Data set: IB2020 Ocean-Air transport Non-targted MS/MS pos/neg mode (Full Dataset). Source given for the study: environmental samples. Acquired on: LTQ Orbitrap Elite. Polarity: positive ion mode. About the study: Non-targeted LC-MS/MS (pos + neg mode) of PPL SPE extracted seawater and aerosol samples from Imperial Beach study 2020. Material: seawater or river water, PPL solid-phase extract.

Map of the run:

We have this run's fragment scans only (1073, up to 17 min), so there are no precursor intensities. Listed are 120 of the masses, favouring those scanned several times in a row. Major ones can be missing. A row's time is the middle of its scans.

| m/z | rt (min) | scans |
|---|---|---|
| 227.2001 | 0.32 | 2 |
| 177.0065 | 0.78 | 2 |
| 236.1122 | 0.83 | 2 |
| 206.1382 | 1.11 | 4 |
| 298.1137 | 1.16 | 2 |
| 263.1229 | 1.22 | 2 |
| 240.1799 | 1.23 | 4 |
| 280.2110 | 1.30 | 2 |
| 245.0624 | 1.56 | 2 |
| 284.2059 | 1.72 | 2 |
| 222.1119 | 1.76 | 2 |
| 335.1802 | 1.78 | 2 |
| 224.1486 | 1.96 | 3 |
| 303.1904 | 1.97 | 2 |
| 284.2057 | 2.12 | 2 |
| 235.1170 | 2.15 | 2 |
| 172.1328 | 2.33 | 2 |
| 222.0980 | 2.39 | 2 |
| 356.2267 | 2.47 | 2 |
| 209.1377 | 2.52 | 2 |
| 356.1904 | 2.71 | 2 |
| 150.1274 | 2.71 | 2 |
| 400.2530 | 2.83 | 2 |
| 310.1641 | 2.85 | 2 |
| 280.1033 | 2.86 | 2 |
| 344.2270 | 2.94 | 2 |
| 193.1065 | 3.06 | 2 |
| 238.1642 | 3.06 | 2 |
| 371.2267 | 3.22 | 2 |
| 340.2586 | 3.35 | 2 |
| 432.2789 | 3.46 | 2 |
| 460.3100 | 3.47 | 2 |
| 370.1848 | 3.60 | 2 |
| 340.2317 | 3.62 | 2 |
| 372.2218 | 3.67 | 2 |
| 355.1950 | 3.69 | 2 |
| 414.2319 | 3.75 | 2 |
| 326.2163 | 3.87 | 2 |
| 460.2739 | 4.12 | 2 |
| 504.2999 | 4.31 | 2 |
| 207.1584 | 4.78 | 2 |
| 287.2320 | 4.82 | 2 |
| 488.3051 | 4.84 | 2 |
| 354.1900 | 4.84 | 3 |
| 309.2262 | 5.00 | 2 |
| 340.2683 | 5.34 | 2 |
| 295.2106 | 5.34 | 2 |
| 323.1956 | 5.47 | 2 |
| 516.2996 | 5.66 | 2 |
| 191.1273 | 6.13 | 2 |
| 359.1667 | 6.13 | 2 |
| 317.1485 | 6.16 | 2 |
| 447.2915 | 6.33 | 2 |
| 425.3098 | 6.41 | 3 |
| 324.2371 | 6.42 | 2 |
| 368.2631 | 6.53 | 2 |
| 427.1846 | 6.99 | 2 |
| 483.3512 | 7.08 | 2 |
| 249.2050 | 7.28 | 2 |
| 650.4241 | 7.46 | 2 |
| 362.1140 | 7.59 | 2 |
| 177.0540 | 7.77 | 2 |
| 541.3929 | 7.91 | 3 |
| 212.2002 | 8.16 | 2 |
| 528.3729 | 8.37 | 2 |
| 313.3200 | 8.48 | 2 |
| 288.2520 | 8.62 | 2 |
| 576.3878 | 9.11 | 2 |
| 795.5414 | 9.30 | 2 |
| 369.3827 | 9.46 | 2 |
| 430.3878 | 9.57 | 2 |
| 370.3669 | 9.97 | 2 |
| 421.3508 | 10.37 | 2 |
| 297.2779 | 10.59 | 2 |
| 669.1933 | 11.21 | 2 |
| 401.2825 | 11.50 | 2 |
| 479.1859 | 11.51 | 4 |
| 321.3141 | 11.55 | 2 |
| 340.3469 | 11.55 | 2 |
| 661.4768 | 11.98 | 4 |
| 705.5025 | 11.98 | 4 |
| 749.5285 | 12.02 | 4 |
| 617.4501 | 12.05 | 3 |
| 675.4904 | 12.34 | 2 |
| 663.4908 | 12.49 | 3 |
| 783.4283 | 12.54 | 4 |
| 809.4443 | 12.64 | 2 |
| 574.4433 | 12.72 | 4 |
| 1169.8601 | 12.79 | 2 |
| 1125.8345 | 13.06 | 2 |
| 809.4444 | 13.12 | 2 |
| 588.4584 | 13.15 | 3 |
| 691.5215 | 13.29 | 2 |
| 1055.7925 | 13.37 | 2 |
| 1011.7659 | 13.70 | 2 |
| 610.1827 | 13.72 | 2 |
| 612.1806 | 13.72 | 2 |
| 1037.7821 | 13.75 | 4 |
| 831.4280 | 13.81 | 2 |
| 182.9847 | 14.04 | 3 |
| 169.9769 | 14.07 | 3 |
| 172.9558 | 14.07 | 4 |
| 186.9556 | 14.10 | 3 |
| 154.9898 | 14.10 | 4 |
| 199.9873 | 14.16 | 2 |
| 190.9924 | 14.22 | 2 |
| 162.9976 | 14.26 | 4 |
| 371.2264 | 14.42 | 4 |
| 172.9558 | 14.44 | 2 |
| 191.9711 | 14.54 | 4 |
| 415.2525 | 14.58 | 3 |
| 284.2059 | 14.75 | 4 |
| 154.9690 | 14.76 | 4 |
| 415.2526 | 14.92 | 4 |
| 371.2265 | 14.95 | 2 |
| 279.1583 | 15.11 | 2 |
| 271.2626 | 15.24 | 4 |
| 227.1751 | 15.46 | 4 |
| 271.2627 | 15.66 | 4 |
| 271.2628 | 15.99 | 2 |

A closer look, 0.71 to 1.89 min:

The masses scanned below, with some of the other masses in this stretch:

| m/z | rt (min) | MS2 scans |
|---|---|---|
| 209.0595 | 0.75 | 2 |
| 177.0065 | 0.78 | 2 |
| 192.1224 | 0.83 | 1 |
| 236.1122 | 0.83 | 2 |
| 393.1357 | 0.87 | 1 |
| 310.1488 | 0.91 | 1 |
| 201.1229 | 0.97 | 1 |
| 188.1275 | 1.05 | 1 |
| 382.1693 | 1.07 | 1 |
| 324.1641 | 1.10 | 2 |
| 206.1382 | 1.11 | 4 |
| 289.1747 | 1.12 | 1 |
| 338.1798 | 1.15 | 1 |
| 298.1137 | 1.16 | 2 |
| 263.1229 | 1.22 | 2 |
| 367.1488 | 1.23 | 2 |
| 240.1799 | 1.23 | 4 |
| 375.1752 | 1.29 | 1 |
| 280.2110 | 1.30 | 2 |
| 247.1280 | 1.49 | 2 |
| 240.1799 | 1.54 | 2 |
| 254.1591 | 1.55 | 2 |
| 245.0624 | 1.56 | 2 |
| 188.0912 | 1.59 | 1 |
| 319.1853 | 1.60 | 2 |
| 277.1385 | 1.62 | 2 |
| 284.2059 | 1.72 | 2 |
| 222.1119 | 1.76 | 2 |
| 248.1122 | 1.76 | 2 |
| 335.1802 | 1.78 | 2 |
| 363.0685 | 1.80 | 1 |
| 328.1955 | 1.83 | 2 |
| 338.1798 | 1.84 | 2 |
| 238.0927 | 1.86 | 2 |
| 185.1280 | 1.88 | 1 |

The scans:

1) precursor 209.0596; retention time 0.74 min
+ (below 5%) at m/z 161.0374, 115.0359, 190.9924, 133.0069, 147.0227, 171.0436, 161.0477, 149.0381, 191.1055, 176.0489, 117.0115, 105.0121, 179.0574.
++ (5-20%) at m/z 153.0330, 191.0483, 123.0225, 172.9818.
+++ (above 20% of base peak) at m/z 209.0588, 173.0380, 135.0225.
Losses from the precursor: H2O to 191.0483, 2 H2O to 173.0380. Ranked ion formulas (unconfirmed): C14H9O2+, score 0.89.

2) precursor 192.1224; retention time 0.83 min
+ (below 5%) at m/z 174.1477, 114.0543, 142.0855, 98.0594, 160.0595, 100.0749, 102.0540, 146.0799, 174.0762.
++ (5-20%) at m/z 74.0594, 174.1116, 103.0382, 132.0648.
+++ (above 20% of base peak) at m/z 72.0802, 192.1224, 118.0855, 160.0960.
Ion formula C8H18NO4+; adduct and structure open. (p = 1.00).
Annotated peaks:
72.0802 C4H10N+ (C4H8O4 lost)
74.0594 C3H8NO+ (C5H10O3 lost)
103.0382 C4H7O3+ (C4H11NO lost)
118.0855 C5H12NO2+ (C3H6O2 lost)
132.0648 C5H10NO3+ (C3H8O lost)
160.0960 C7H14NO3+ (CH4O lost)
174.1116 C8H16NO3+ (H2O lost)
192.1224 precursor

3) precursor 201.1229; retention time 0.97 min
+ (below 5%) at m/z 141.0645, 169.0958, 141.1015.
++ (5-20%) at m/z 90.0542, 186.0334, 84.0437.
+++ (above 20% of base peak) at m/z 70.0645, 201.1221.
Ion formula C9H17N2O3+; adduct and structure open. (p = 0.99).
Annotated peaks:
70.0645 C4H8N+ (C5H9NO3 lost)
84.0437 C4H6NO+ (C5H11NO2 lost)
90.0542 C3H8NO2+ (C6H9NO lost)
201.1221 precursor

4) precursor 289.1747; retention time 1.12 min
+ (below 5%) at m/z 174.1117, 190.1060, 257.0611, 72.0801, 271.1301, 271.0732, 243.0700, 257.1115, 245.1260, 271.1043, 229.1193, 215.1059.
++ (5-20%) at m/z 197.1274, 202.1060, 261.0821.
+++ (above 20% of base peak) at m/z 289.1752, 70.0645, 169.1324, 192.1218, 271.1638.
Ion C13H25N2O5+, likely [M+H]+ of C13H24N2O5; structure open. (p = 0.99). Class: Carboxylic acids and derivatives.
Annotated peaks:
70.0645 C4H8N+
169.1324 C9H17N2O+ (C4H8O4 lost)
174.1117 C8H16NO3+ (C5H9NO2 lost)
190.1060 C8H16NO4+ (C5H9NO lost)
192.1218 C8H18NO4+ (C5H7NO lost)
197.1274 C10H17N2O2+ (C3H8O3 lost)
202.1060 C9H16NO4+ (C4H9NO lost)
271.1638 C13H23N2O4+ (H2O lost)
289.1752 precursor
Chance of each structure for C13H24N2O5 [M+H]+:
CC(C)C(NC(=O)C1CCCN1)C(=O)OCC(O)CO (in silico): 22%
other: 78%

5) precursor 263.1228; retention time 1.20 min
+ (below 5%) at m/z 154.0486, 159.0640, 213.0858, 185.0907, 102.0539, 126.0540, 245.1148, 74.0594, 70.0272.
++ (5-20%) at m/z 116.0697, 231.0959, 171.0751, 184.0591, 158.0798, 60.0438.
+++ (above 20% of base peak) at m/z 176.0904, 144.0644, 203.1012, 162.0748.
Ion C10H19N2O6+, likely [M+H]+ of C10H18N2O6; structure open. (p = 0.99). Class: Carboxylic acids and derivatives.
Annotated peaks:
60.0438 C2H6NO+
116.0697 C5H10NO2+ (C5H9NO4 lost)
144.0644 C6H10NO3+ (C4H9NO3 lost)
154.0486 C7H8NO3+
158.0798 C7H12NO3+ (C3H7NO3 lost)
159.0640 C7H11O4+ (C3H8N2O2 lost)
162.0748 C6H12NO4+ (C4H7NO2 lost)
171.0751 C7H11N2O3+ (C3H8O3 lost)
176.0904 C7H14NO4+ (C3H5NO2 lost)
184.0591 C8H10NO4+
203.1012 C8H15N2O4+ (C2H4O2 lost)
213.0858 C9H13N2O4+
231.0959 C9H15N2O5+ (CH4O lost)
Chance of each structure for C10H18N2O6 [M+H]+:
COC(=O)CCC(NC(=O)C(N)CO)C(=O)OC (in silico): 16%
other: 84%

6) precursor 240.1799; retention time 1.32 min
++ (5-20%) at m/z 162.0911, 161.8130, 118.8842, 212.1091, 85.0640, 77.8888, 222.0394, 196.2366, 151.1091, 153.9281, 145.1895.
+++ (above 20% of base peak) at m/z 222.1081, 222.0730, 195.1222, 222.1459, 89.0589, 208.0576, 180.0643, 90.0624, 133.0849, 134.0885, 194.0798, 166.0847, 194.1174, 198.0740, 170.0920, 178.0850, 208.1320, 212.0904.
Ion formula C10H26NO5+; adduct and structure open. A better scan would help confirm this.

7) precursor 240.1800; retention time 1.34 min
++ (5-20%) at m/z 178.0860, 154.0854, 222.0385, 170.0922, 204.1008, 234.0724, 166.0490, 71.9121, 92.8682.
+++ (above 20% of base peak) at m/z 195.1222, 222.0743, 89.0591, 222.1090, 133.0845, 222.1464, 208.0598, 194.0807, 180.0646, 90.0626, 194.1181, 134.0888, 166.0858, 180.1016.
Ion formula C10H26NO5+; adduct and structure open. A better scan would help confirm this.

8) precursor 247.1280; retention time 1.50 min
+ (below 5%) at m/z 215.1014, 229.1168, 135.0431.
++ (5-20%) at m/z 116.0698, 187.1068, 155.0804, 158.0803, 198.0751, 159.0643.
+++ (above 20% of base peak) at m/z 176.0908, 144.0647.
[M+H]+ of C10H18N2O5; a weak lead is dimethyl (2R)-2-[[(2S)-2-aminopropanoyl]amino]pentanedioate, COC(=O)CCC(NC(=O)C(C)N)C(=O)OC or something close to it. (p = 0.63). Class: Carboxylic acids and derivatives.
Annotated peaks:
116.0698 C5H10NO2+ (C5H9NO3 lost)
144.0647 C6H10NO3+ (C4H9NO2 lost)
155.0804 C7H11N2O2+ (C3H8O3 lost)
158.0803 C7H12NO3+ (C3H7NO2 lost)
159.0643 C7H11O4+ (C3H8N2O lost)
176.0908 C7H14NO4+ (C3H5NO lost)
187.1068 C8H15N2O3+ (C2H4O2 lost)
198.0751 C9H12NO4+

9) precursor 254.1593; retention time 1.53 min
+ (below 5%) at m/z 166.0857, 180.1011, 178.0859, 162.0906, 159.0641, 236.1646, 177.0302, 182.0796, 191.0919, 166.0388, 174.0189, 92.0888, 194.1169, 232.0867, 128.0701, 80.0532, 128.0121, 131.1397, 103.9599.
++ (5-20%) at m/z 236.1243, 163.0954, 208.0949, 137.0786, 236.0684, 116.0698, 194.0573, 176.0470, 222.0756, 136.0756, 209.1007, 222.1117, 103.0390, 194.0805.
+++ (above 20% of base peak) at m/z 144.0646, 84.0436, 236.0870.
Ion formula C10H24NO6+; adduct and structure open. A better scan would help confirm this.

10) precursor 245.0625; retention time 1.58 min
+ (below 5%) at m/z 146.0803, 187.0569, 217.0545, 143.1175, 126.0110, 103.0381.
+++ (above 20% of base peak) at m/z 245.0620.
By mass alone: 103.0381 C4H7O3+.

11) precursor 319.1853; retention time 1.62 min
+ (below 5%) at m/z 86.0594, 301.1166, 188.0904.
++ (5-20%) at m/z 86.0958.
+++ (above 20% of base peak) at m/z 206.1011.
Ion C14H27N2O6+, likely [M+H]+ of C14H26N2O6; structure open. (p = 0.99). Class: Carboxylic acids and derivatives.
Annotated peaks:
86.0958 C5H12N+
206.1011 C8H16NO5+ (C6H11NO lost)

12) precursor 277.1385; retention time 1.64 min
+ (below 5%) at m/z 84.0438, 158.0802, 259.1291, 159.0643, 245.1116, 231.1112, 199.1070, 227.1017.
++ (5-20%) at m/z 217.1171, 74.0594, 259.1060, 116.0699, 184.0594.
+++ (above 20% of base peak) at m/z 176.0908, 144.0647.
Ion C11H21N2O6+, likely [M+H]+ of C11H20N2O6; structure open. (p = 0.99). Class: Carboxylic acids and derivatives.
Annotated peaks:
74.0594 C3H8NO+
84.0438 C4H6NO+ (C7H15NO5 lost)
116.0699 C5H10NO2+ (C6H11NO4 lost)
144.0647 C6H10NO3+ (C5H11NO3 lost)
158.0802 C7H12NO3+ (C4H9NO3 lost)
176.0908 C7H14NO4+ (C4H7NO2 lost)
184.0594 C8H10NO4+
217.1171 C9H17N2O4+ (C2H4O2 lost)
Chance of each structure for C11H20N2O6 [M+H]+:
COC(=O)CCC(NC(=O)C(N)C(C)O)C(=O)OC (in silico): 13%
other: 87%

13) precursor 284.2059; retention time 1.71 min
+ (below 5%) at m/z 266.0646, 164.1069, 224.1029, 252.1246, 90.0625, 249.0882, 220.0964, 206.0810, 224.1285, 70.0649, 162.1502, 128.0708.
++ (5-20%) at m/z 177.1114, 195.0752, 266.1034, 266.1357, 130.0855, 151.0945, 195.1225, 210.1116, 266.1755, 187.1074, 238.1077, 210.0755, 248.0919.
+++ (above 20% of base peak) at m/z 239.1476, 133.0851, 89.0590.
Ion C12H30NO6+, likely [M+NH4]+ of C12H26O6; structure open. (p = 0.89). Class: Organooxygen compounds.
Annotated peaks:
89.0590 C4H9O2+
133.0851 C6H13O3+
239.1476 C10H23O6+ (C2H7N lost)
Chance of each structure for C12H26O6 [M+NH4]+:
3,6,9,12,15-Pentaoxaheptadecan-1-ol, CCOCCOCCOCCOCCOCCO: 41%
other: 59%

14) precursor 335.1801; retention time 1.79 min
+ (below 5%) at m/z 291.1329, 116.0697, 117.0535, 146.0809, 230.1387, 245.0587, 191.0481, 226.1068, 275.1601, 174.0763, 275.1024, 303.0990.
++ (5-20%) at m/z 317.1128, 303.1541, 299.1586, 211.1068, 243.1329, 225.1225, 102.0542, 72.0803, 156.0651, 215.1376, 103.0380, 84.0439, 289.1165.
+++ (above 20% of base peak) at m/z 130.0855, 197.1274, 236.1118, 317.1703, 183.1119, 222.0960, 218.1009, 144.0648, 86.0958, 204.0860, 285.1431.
Ion C14H27N2O7+, likely [M+H]+ of C14H26N2O7; structure open. (p = 0.94).
Annotated peaks:
72.0803 C4H10N+
84.0439 C4H6NO+
86.0958 C5H12N+
102.0542 C4H8NO2+
103.0380 C4H7O3+
116.0697 C5H10NO2+
117.0535 C5H9O3+
130.0855 C6H12NO2+
144.0648 C6H10NO3+ (C8H17NO4 lost)
146.0809 C6H12NO3+ (C8H15NO4 lost)
156.0651 C7H10NO3+ (C7H17NO4 lost)
183.1119 C9H15N2O2+ (C5H12O5 lost)
197.1274 C10H17N2O2+ (C4H10O5 lost)
204.0860 C8H14NO5+ (C6H13NO2 lost)
215.1376 C10H19N2O3+ (C4H8O4 lost)
218.1009 C9H16NO5+ (C5H11NO2 lost)
222.0960 C8H16NO6+ (C6H11NO lost)
225.1225 C11H17N2O3+
236.1118 C9H18NO6+ (C5H9NO lost)
243.1329 C11H19N2O4+ (C3H8O3 lost)
285.1431 C13H21N2O5+
299.1586 C14H23N2O5+ (2 H2O lost)
303.1541 C13H23N2O6+ (CH4O lost)

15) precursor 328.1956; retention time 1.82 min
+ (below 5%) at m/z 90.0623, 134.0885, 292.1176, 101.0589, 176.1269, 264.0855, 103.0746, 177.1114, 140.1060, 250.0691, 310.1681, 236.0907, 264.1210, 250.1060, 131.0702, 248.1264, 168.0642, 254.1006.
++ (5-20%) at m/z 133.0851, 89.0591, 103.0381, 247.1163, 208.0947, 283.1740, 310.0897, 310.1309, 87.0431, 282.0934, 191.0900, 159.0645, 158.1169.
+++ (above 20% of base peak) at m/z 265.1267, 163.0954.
Best ion formula, uncertain: C13H30NO8+. (p = 0.59).
Annotated peaks:
87.0431 C4H7O2+
89.0591 C4H9O2+
103.0381 C4H7O3+
133.0851 C6H13O3+ (C7H17NO5 lost)
158.1169 C8H16NO2+
159.0645 C7H11O4+
163.0954 C7H15O4+ (C6H15NO4 lost)
247.1163 C11H19O6+
265.1267 C11H21O7+
283.1740 C12H27O7+ (CH3NO lost)

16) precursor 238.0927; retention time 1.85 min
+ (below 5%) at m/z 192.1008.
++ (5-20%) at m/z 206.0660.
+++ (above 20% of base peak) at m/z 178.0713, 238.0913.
Best ion formula, uncertain: C9H12N5O3+. (p = 0.67).
Annotated peaks:
178.0713 C7H8N5O+ (C2H4O2 lost)
206.0660 C8H8N5O2+ (CH4O lost)
238.0913 precursor
Chance of each structure for C9H11N5O3 [M+H]+:
COC(=O)C(C)Nc1nc2nc[nH]c2c(=O)[nH]1 (in silico): 14%
other: 86%

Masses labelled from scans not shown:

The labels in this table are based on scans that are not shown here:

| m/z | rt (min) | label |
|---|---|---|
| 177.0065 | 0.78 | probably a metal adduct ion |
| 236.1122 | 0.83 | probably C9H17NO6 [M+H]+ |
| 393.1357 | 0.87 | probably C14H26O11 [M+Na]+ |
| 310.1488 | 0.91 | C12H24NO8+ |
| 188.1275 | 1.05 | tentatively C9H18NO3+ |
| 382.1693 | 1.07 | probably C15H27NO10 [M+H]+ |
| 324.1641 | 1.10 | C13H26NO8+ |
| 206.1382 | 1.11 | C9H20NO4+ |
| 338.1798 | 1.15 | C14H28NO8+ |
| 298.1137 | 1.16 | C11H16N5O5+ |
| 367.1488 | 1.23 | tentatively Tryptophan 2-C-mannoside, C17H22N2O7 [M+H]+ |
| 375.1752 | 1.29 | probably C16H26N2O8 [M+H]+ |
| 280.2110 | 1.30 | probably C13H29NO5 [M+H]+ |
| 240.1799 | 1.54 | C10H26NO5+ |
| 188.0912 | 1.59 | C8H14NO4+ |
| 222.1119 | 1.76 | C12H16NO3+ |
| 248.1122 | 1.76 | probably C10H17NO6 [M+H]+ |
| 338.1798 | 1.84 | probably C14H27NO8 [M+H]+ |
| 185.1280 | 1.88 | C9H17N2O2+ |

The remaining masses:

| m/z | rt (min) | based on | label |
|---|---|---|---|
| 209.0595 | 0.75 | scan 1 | unassigned |
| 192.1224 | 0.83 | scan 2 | C8H18NO4+ |
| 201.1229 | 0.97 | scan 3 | C9H17N2O3+ |
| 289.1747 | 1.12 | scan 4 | probably C13H24N2O5 [M+H]+ |
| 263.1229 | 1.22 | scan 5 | probably C10H18N2O6 [M+H]+ |
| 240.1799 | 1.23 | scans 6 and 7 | probably C10H26NO5+ |
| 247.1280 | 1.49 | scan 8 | tentatively dimethyl (2R)-2-[[(2S)-2-aminopropanoyl]amino]pentanedioate or an isomer, C10H18N2O5 [M+H]+ |
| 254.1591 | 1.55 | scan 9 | probably C10H24NO6+ |
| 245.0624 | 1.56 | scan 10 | unassigned |
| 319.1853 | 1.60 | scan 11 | probably C14H26N2O6 [M+H]+ |
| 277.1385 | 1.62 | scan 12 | probably C11H20N2O6 [M+H]+ |
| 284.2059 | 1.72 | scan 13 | probably C12H26O6 [M+NH4]+ |
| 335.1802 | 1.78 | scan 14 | probably C14H26N2O7 [M+H]+ |
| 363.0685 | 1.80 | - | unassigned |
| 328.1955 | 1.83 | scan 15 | tentatively C13H30NO8+ |
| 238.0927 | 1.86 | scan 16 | tentatively C9H12N5O3+ |